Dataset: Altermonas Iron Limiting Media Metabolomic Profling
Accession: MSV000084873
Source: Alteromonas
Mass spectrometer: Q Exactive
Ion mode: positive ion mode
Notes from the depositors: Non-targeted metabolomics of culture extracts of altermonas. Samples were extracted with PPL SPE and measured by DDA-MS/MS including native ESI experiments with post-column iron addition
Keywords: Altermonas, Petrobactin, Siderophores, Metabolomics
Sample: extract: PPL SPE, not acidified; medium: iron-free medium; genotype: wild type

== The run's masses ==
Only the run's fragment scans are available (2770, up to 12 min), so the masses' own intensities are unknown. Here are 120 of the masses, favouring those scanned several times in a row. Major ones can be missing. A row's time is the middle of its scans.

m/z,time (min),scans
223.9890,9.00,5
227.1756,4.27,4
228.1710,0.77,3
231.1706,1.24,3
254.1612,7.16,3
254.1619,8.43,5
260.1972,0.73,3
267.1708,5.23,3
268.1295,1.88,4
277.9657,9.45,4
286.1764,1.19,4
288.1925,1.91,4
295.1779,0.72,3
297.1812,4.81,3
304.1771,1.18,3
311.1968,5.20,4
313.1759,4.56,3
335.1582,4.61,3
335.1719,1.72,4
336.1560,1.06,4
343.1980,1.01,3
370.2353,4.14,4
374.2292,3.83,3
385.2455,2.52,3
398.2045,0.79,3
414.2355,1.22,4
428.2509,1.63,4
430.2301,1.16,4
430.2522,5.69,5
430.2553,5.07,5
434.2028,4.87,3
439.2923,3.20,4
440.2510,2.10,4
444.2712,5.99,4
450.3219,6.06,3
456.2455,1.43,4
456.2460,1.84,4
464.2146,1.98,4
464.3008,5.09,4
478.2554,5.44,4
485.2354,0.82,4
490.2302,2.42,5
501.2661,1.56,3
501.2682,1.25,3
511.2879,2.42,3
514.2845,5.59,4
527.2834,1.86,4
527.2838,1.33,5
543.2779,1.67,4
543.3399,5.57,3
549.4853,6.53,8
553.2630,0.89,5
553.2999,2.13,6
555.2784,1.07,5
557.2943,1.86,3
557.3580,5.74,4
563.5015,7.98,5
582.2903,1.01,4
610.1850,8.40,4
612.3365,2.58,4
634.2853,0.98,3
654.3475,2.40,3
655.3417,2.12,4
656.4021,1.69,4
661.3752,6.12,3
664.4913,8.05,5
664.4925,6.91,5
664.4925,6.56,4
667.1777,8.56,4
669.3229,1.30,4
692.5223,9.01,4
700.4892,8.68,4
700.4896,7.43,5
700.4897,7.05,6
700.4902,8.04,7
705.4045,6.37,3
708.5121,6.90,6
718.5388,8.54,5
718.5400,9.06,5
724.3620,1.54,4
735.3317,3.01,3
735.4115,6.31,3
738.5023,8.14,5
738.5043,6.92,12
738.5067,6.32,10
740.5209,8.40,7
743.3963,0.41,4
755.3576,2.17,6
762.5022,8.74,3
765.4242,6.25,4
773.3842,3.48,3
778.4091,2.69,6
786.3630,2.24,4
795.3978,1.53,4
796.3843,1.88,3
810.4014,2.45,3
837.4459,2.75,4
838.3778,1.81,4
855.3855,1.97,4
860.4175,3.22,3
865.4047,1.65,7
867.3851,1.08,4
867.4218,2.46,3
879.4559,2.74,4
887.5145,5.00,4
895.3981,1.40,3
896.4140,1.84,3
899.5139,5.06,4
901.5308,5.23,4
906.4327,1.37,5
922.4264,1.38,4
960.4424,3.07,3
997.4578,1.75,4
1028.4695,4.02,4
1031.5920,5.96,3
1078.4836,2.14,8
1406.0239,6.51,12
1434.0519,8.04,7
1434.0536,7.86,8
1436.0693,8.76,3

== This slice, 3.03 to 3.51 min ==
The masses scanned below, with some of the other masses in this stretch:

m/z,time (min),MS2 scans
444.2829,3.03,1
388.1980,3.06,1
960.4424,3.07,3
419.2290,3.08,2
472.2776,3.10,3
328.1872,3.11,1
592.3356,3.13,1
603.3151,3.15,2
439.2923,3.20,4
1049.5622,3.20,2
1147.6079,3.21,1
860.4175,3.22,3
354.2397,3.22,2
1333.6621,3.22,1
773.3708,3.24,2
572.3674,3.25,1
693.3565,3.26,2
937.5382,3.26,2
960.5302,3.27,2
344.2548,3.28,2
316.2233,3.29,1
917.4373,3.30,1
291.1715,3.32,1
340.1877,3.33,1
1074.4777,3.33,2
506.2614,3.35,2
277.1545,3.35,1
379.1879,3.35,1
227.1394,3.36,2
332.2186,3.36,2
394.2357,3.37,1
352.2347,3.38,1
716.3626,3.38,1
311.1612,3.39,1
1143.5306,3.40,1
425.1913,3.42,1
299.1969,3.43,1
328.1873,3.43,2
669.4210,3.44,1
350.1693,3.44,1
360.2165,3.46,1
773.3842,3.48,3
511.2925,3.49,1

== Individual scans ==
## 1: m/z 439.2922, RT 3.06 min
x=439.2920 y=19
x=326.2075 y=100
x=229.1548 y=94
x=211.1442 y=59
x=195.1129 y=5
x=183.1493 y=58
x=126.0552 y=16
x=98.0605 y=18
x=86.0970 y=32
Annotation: C22H39N4O5+; most likely C22H38N4O5 as [M+H]+. No structure assigned. Class: Polypeptides.
Candidates for C22H38N4O5 [M+H]+, with the chance of each: 0.09 CC(C)CC(N)C(=O)N1CCCC1C(=O)N1CCCC1C(=O)NC(CC(C)C)C(=O)O; 0.07 CCC(C)C(N)C(=O)N1CCCC1C(=O)N1CCCC1C(=O)NC(CC(C)C)C(=O)O (in silico); 0.04 CCC(C)C(NC(=O)C1CCCN1C(=O)C1CCCN1C(=O)C(N)CC(C)C)C(=O)O (in silico); 0.04 CCC(C)C(N)C(=O)N1CCCC1C(=O)N1CCCC1C(=O)NC(C(=O)O)C(C)CC (in silico); 0.76 none of these
Fragment ions: m/z 86.0970 C5H12N+; m/z 98.0605 C5H8NO+; m/z 126.0552 C6H8NO2+; m/z 183.1493 C10H19N2O+; m/z 195.1129 C10H15N2O2+; m/z 211.1442 C11H19N2O2+; m/z 229.1548 C11H21N2O3+; m/z 326.2075 C16H28N3O4+ (loss of C6H11NO); m/z 439.2920 C22H39N4O5+ precursor

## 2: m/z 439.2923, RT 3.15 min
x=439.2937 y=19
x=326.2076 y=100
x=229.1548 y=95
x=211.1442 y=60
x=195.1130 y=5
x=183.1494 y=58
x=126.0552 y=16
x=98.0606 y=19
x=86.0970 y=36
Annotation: C22H39N4O5+; most likely C22H38N4O5 as [M+H]+. No structure assigned. Class: Polypeptides.
Candidates for C22H38N4O5 [M+H]+, with the chance of each: 0.09 CC(C)CC(N)C(=O)N1CCCC1C(=O)N1CCCC1C(=O)NC(CC(C)C)C(=O)O; 0.07 CCC(C)C(N)C(=O)N1CCCC1C(=O)N1CCCC1C(=O)NC(CC(C)C)C(=O)O (in silico); 0.04 CCC(C)C(NC(=O)C1CCCN1C(=O)C1CCCN1C(=O)C(N)CC(C)C)C(=O)O (in silico); 0.04 CCC(C)C(N)C(=O)N1CCCC1C(=O)N1CCCC1C(=O)NC(C(=O)O)C(C)CC (in silico); 0.76 none of these
Fragment ions: m/z 86.0970 C5H12N+; m/z 98.0606 C5H8NO+; m/z 126.0552 C6H8NO2+; m/z 183.1494 C10H19N2O+; m/z 195.1130 C10H15N2O2+; m/z 211.1442 C11H19N2O2+; m/z 229.1548 C11H21N2O3+; m/z 326.2076 C16H28N3O4+ (loss of C6H11NO); m/z 439.2937 C22H39N4O5+ precursor

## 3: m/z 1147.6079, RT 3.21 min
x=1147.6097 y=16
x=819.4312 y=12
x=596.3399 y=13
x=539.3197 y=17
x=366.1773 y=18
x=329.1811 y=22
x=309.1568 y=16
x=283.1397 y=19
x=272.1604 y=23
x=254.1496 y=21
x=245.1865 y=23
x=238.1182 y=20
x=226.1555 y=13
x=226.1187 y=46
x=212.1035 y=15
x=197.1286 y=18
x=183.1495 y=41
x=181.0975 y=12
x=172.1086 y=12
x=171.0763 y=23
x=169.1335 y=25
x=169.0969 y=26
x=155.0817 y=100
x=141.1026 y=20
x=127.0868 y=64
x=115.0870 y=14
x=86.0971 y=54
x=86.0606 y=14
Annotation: Small ions: 172.1086 C7H14N3O2+, 171.0763 C7H11N2O3+, 169.1335 C9H17N2O+, 155.0817 C7H11N2O2+, 141.1026 C7H13N2O+, 127.0868 C6H11N2O+, 115.0870 C5H11N2O+, 86.0971 C5H12N+, 86.0606 C4H8NO+. Often a marker: 86.0971 (leucine or isoleucine immonium); isomers are possible. Formula: undetermined. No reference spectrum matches.

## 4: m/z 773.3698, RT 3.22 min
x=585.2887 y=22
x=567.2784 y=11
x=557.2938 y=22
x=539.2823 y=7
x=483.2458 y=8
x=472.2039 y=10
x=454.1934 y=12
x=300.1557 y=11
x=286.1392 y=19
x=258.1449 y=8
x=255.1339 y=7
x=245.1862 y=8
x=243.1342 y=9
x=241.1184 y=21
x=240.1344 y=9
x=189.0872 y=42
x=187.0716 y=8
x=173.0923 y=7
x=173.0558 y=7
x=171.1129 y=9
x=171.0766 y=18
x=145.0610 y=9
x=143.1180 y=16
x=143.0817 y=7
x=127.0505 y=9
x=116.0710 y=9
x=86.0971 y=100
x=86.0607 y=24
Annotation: Small ions: 173.0923 C7H13N2O3+, 173.0558 C6H9N2O4+, 171.1129 C8H15N2O2+, 171.0766 C7H11N2O3+, 145.0610 C5H9N2O3+, 143.1180 C7H15N2O+, 143.0817 C6H11N2O2+, 127.0505 C5H7N2O2+, 116.0710 C5H10NO2+, 86.0971 C5H12N+, 86.0607 C4H8NO+. Often a marker: 86.0971 (leucine or isoleucine immonium); isomers are possible. Formula: undetermined. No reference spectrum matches.

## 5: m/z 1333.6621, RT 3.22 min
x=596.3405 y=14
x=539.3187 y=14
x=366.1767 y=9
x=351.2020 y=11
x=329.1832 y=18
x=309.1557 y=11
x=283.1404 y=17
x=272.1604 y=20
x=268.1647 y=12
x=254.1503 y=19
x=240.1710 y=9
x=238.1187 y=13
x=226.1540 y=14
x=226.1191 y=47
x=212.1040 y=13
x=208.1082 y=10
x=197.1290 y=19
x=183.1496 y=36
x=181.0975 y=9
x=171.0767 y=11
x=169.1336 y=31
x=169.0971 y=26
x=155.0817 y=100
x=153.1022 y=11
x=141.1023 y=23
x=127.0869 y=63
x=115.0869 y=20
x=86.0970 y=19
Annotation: Small ions: 171.0767 C7H11N2O3+, 169.1336 C9H17N2O+, 169.0971 C8H13N2O2+, 155.0817 C7H11N2O2+, 153.1022 C8H13N2O+, 141.1023 C7H13N2O+, 127.0869 C6H11N2O+, 115.0869 C5H11N2O+, 86.0970 C5H12N+. Often a marker: 86.0970 (leucine or isoleucine immonium); isomers are possible. Formula: undetermined. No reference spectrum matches.

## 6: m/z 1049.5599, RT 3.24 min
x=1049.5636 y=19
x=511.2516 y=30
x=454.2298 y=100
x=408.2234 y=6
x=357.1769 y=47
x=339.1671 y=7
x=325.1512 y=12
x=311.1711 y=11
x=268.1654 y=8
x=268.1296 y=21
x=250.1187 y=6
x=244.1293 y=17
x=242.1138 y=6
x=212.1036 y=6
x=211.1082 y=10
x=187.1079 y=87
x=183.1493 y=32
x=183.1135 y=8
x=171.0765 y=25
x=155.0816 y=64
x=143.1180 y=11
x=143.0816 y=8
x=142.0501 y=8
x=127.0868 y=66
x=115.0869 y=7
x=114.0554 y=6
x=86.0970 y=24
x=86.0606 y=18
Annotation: Small ions: 171.0765 C7H11N2O3+, 155.0816 C7H11N2O2+, 143.1180 C7H15N2O+, 143.0816 C6H11N2O2+, 142.0501 C6H8NO3+, 127.0868 C6H11N2O+, 115.0869 C5H11N2O+, 114.0554 C5H8NO2+, 86.0970 C5H12N+, 86.0606 C4H8NO+. Often a marker: 86.0970 (leucine or isoleucine immonium); isomers are possible. Formula: undetermined. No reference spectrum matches.

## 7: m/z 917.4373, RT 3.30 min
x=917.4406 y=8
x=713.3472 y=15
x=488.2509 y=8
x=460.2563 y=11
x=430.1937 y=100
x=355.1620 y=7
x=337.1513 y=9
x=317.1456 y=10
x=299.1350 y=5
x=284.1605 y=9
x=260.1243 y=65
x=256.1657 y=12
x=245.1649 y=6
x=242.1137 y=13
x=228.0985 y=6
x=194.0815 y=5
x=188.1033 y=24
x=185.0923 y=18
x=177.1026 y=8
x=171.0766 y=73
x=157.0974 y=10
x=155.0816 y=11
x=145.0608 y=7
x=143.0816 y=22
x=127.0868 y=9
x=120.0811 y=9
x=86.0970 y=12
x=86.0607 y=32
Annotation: Small ions: 171.0766 C7H11N2O3+, 157.0974 C7H13N2O2+, 155.0816 C7H11N2O2+, 145.0608 C5H9N2O3+, 143.0816 C6H11N2O2+, 127.0868 C6H11N2O+, 120.0811 C8H10N+, 86.0970 C5H12N+, 86.0607 C4H8NO+. Formula: undetermined. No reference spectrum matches.

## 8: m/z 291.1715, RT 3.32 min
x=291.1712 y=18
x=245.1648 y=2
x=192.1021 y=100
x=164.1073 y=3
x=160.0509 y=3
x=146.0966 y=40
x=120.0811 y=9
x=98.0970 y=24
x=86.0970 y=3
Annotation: C16H23N2O3+; most likely C16H22N2O3 as [M+H]+. No structure assigned.
Fragment ions: m/z 98.0970 C6H12N+ (loss of C10H11NO3); m/z 120.0811 C8H10N+ (loss of C8H13NO3); m/z 146.0966 C10H12N+ (loss of C6H11NO3); m/z 192.1021 C11H14NO2+ (loss of C5H9NO); m/z 291.1712 C16H23N2O3+ precursor

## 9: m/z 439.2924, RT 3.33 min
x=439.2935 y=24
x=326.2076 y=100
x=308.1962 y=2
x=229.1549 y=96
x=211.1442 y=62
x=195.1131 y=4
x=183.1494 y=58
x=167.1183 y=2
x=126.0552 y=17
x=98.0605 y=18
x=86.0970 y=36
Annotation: C22H39N4O5+; most likely C22H38N4O5 as [M+H]+. No structure assigned. Class: Polypeptides.
Candidates for C22H38N4O5 [M+H]+, with the chance of each: 0.09 CC(C)CC(N)C(=O)N1CCCC1C(=O)N1CCCC1C(=O)NC(CC(C)C)C(=O)O; 0.07 CCC(C)C(N)C(=O)N1CCCC1C(=O)N1CCCC1C(=O)NC(CC(C)C)C(=O)O (in silico); 0.04 CCC(C)C(NC(=O)C1CCCN1C(=O)C1CCCN1C(=O)C(N)CC(C)C)C(=O)O (in silico); 0.04 CCC(C)C(N)C(=O)N1CCCC1C(=O)N1CCCC1C(=O)NC(C(=O)O)C(C)CC (in silico); 0.76 none of these
Fragment ions: m/z 86.0970 C5H12N+; m/z 98.0605 C5H8NO+; m/z 126.0552 C6H8NO2+; m/z 183.1494 C10H19N2O+; m/z 195.1131 C10H15N2O2+; m/z 211.1442 C11H19N2O2+; m/z 229.1549 C11H21N2O3+; m/z 326.2076 C16H28N3O4+ (loss of C6H11NO); m/z 439.2935 C22H39N4O5+ precursor

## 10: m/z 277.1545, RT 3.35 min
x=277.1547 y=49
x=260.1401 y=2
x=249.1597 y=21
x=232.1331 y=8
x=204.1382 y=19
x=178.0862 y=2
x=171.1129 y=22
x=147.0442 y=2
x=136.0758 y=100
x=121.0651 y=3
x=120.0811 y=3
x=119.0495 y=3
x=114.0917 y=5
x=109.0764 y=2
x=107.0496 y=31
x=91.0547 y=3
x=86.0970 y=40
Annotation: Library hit: Cyclo(Tyr-Leu); C15H20N2O3; [M+H]+; CC(C)CC1NC(=O)C(Cc2ccc(O)cc2)NC1=O. Stereochemistry is not determined.
Fragment ions: m/z 86.0970 C5H12N+ (loss of C10H9NO3); m/z 91.0547 C7H7+ (loss of C8H14N2O3); m/z 107.0496 C7H7O+ (loss of C8H14N2O2); m/z 114.0917 C6H12NO+ (loss of C9H9NO2); m/z 119.0495 C8H7O+ (loss of C7H14N2O2); m/z 121.0651 C8H9O+ (loss of C7H12N2O2); m/z 136.0758 C8H10NO+ (loss of C7H11NO2); m/z 147.0442 C9H7O2+ (loss of C6H14N2O); m/z 171.1129 C8H15N2O2+ (loss of C7H6O); m/z 204.1382 C13H18NO+ (loss of C2H3NO2); m/z 232.1331 C14H18NO2+ (loss of CH3NO); m/z 249.1597 C14H21N2O2+ (loss of CO); m/z 277.1547 C15H21N2O3+ precursor

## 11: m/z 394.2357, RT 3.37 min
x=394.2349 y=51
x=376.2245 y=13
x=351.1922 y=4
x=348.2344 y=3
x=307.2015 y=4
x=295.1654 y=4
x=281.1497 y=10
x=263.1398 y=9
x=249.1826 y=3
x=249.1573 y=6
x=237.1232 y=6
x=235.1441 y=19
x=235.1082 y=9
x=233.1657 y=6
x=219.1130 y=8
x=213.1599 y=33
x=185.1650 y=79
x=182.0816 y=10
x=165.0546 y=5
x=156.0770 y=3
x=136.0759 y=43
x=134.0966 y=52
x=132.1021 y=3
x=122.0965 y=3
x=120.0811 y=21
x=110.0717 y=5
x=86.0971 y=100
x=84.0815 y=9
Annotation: Losses from the precursor: H2O to 376.2245. Small ions: 136.0759 C8H10NO+, 134.0966 C9H12N+, 120.0811 C8H10N+, 86.0971 C5H12N+, 84.0815 C5H10N+. Often a marker: 136.0759 (tyrosine immonium), 120.0811 (phenylalanine immonium), 86.0971 (leucine or isoleucine immonium); isomers are possible. Formula: undetermined. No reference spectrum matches.

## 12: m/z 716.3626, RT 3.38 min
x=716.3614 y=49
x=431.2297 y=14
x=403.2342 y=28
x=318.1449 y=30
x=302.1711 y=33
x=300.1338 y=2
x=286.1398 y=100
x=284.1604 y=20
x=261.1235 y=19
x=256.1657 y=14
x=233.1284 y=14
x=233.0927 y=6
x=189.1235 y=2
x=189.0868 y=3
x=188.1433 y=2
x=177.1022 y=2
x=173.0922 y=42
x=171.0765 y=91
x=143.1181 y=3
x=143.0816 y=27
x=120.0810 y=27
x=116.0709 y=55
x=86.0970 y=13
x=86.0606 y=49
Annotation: C34H50N7O10+; most likely C34H49N7O10 as [M+H]+. No structure assigned.
Fragment ions: m/z 86.0606 C4H8NO+; m/z 86.0970 C5H12N+; m/z 116.0709 C5H10NO2+; m/z 120.0810 C8H10N+; m/z 143.0816 C6H11N2O2+; m/z 171.0765 C7H11N2O3+; m/z 173.0922 C7H13N2O3+; m/z 233.0927 C12H13N2O3+; m/z 233.1284 C13H17N2O2+; m/z 256.1657 C12H22N3O3+; m/z 261.1235 C14H17N2O3+; m/z 284.1604 C13H22N3O4+; m/z 286.1398 C12H20N3O5+; m/z 302.1711 C13H24N3O5+; m/z 318.1449 C16H20N3O4+; m/z 716.3614 C34H50N7O10+ precursor

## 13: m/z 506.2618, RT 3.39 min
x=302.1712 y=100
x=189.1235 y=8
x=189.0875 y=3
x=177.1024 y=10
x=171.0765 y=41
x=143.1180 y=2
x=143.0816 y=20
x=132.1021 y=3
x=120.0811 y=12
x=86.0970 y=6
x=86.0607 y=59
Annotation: C24H36N5O7+; most likely C24H35N5O7 as [M+H]+. No structure assigned.
Fragment ions: m/z 86.0607 C4H8NO+; m/z 86.0970 C5H12N+; m/z 120.0811 C8H10N+; m/z 143.0816 C6H11N2O2+; m/z 171.0765 C7H11N2O3+; m/z 177.1024 C10H13N2O+; m/z 189.1235 C8H17N2O3+; m/z 302.1712 C13H24N3O5+

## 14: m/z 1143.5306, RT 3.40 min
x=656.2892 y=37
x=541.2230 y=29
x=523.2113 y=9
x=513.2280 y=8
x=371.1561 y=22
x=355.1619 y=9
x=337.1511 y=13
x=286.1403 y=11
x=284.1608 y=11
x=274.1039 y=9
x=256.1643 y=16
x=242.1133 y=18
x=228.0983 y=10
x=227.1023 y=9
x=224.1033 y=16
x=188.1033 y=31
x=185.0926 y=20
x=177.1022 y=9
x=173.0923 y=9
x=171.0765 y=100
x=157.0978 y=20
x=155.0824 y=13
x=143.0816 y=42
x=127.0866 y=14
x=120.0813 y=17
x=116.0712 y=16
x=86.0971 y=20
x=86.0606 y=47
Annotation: Small ions: 173.0923 C7H13N2O3+, 171.0765 C7H11N2O3+, 157.0978 C7H13N2O2+, 143.0816 C6H11N2O2+, 127.0866 C6H11N2O+, 120.0813 C8H10N+, 116.0712 C5H10NO2+, 86.0971 C5H12N+, 86.0606 C4H8NO+. Often a marker: 120.0813 (phenylalanine immonium), 86.0971 (leucine or isoleucine immonium); isomers are possible. Formula: undetermined. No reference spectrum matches.

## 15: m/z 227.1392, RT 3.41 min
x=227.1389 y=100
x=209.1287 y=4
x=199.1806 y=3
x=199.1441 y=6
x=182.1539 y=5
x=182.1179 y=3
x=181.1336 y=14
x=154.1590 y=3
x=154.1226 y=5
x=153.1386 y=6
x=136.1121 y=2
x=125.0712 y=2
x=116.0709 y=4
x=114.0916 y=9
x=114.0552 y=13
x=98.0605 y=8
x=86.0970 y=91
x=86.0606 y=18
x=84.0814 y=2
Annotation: C11H19N2O3+; most likely C11H18N2O3 as [M+H]+. No structure assigned. Class: Carboxylic acids and derivatives.
Candidates for C11H18N2O3 [M+H]+, with the chance of each: 0.15 cyclo(L-Leu-L-4-Hyp), CC(C)CC1NC(=O)C2CC(O)CN2C1=O; 0.11 CC(C)CC1NC(=O)C2C(O)CCN2C1=O; 0.06 CCC(C)C1NC(=O)C2CC(O)CN2C1=O; 0.04 CCC(C)C1NC(=O)C2C(O)CCN2C1=O; 0.03 CC(C)CC1N=C(O)C2CCC(O)N2C1=O; 0.61 none of these
Fragment ions: m/z 86.0606 C4H8NO+ (loss of C7H11NO2); m/z 86.0970 C5H12N+ (loss of C6H7NO3); m/z 98.0605 C5H8NO+ (loss of C6H11NO2); m/z 114.0552 C5H8NO2+ (loss of C6H11NO); m/z 114.0916 C6H12NO+ (loss of C5H7NO2); m/z 153.1386 C9H17N2+ (loss of C2H2O3); m/z 154.1226 C9H16NO+ (loss of C2H3NO2); m/z 181.1336 C10H17N2O+ (loss of CH2O2); m/z 199.1441 C10H19N2O2+ (loss of CO); m/z 209.1287 C11H17N2O2+ (loss of H2O); m/z 227.1389 C11H19N2O3+ precursor

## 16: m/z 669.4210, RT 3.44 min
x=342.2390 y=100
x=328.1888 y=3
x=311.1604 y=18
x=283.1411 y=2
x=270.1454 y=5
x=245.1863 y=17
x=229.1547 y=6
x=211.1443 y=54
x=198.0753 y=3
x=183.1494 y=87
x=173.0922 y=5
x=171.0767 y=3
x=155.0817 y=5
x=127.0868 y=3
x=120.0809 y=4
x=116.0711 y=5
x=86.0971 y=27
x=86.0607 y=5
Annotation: Small ions: 155.0817 C7H11N2O2+, 86.0971 C5H12N+. Often a marker: 86.0971 (leucine or isoleucine immonium); isomers are possible. Formula: undetermined. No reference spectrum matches.

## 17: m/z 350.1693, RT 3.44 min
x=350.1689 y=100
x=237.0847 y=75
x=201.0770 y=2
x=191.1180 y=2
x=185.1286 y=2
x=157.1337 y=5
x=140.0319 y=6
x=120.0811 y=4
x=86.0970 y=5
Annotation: C15H25N3NaO5+; most likely C15H25N3O5 as [M+Na]+. No structure assigned.
Fragment ions: m/z 86.0970 C5H12N+; m/z 120.0811 C8H10N+; m/z 140.0319 C4H7NNaO3+; m/z 157.1337 C8H17N2O+ (loss of C7H8NNaO4); m/z 237.0847 C9H14N2NaO4+ (loss of C6H11NO); m/z 350.1689 C15H25N3NaO5+ precursor

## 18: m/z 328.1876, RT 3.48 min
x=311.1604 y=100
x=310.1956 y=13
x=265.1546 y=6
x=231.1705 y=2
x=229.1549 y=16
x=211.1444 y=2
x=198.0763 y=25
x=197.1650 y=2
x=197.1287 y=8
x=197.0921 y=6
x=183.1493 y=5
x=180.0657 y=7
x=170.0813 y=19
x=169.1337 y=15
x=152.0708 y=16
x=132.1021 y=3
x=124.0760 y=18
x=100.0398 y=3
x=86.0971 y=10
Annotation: Appears at about the same time as scan 17, and the two masses fit one molecule, C15H25N3O5, as [M+Na]+ there and [M+H]+ here. So this ion is probably C15H26N3O5+.
Fragment ions: m/z 86.0971 C5H12N+; m/z 124.0760 C7H10NO+; m/z 152.0708 C8H10NO2+ (loss of C7H16N2O3); m/z 169.1337 C9H17N2O+ (loss of C6H9NO4); m/z 170.0813 C8H12NO3+ (loss of C7H14N2O2); m/z 180.0657 C9H10NO3+ (loss of C6H16N2O2); m/z 183.1493 C10H19N2O+ (loss of C5H7NO4); m/z 197.0921 C9H13N2O3+ (loss of C6H13NO2); m/z 197.1287 C10H17N2O2+ (loss of C5H9NO3); m/z 198.0763 C9H12NO4+ (loss of C6H14N2O); m/z 229.1549 C11H21N2O3+ (loss of C4H5NO2); m/z 265.1546 C14H21N2O3+ (loss of CH5NO2); m/z 311.1604 C15H23N2O5+ (loss of NH3)

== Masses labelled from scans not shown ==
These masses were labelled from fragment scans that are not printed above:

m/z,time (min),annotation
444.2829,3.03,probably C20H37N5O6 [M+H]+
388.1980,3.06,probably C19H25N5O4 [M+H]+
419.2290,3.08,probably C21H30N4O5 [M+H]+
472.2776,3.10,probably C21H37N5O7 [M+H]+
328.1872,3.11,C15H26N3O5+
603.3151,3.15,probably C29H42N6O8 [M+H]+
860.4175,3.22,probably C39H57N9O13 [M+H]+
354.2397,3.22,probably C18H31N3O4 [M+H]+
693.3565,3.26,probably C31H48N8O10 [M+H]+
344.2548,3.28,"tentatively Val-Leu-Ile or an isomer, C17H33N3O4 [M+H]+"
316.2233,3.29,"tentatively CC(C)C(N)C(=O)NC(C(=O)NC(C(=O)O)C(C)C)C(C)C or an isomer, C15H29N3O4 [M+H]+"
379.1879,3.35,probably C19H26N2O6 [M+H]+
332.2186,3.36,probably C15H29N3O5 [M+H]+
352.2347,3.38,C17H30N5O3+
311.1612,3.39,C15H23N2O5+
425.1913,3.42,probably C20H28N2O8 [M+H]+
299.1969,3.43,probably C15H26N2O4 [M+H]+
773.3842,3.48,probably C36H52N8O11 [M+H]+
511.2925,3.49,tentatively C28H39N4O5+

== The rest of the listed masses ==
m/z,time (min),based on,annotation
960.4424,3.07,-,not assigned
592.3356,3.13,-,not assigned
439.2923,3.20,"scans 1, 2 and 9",probably C22H38N4O5 [M+H]+
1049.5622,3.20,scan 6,not assigned
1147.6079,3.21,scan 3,not assigned
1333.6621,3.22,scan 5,not assigned
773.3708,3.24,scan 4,not assigned
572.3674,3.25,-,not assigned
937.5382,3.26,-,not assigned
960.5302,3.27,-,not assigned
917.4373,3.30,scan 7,not assigned
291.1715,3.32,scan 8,probably C16H22N2O3 [M+H]+
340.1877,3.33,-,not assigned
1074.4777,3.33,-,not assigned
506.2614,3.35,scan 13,probably C24H35N5O7 [M+H]+
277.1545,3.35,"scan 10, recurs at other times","putatively Cyclo(Tyr-Leu) or an isomer, C15H20N2O3 [M+H]+ (perhaps background, or a peak's tail)"
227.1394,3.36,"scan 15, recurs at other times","probably C11H18N2O3 [M+H]+ (perhaps background, or a peak's tail)"
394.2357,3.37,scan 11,not assigned
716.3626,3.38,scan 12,probably C34H49N7O10 [M+H]+
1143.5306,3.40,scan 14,not assigned
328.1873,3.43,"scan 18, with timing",probably [M+H]+ of the molecule that gives 350.1693 (C15H25N3O5)
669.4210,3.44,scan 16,not assigned
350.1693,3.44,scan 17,probably C15H25N3O5 [M+Na]+
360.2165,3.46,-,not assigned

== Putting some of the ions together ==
- At 3.44 min, 2 masses probably come from one molecule, C15H25N3O5: 350.1693 [M+Na]+ and 328.1873 [M+H]+.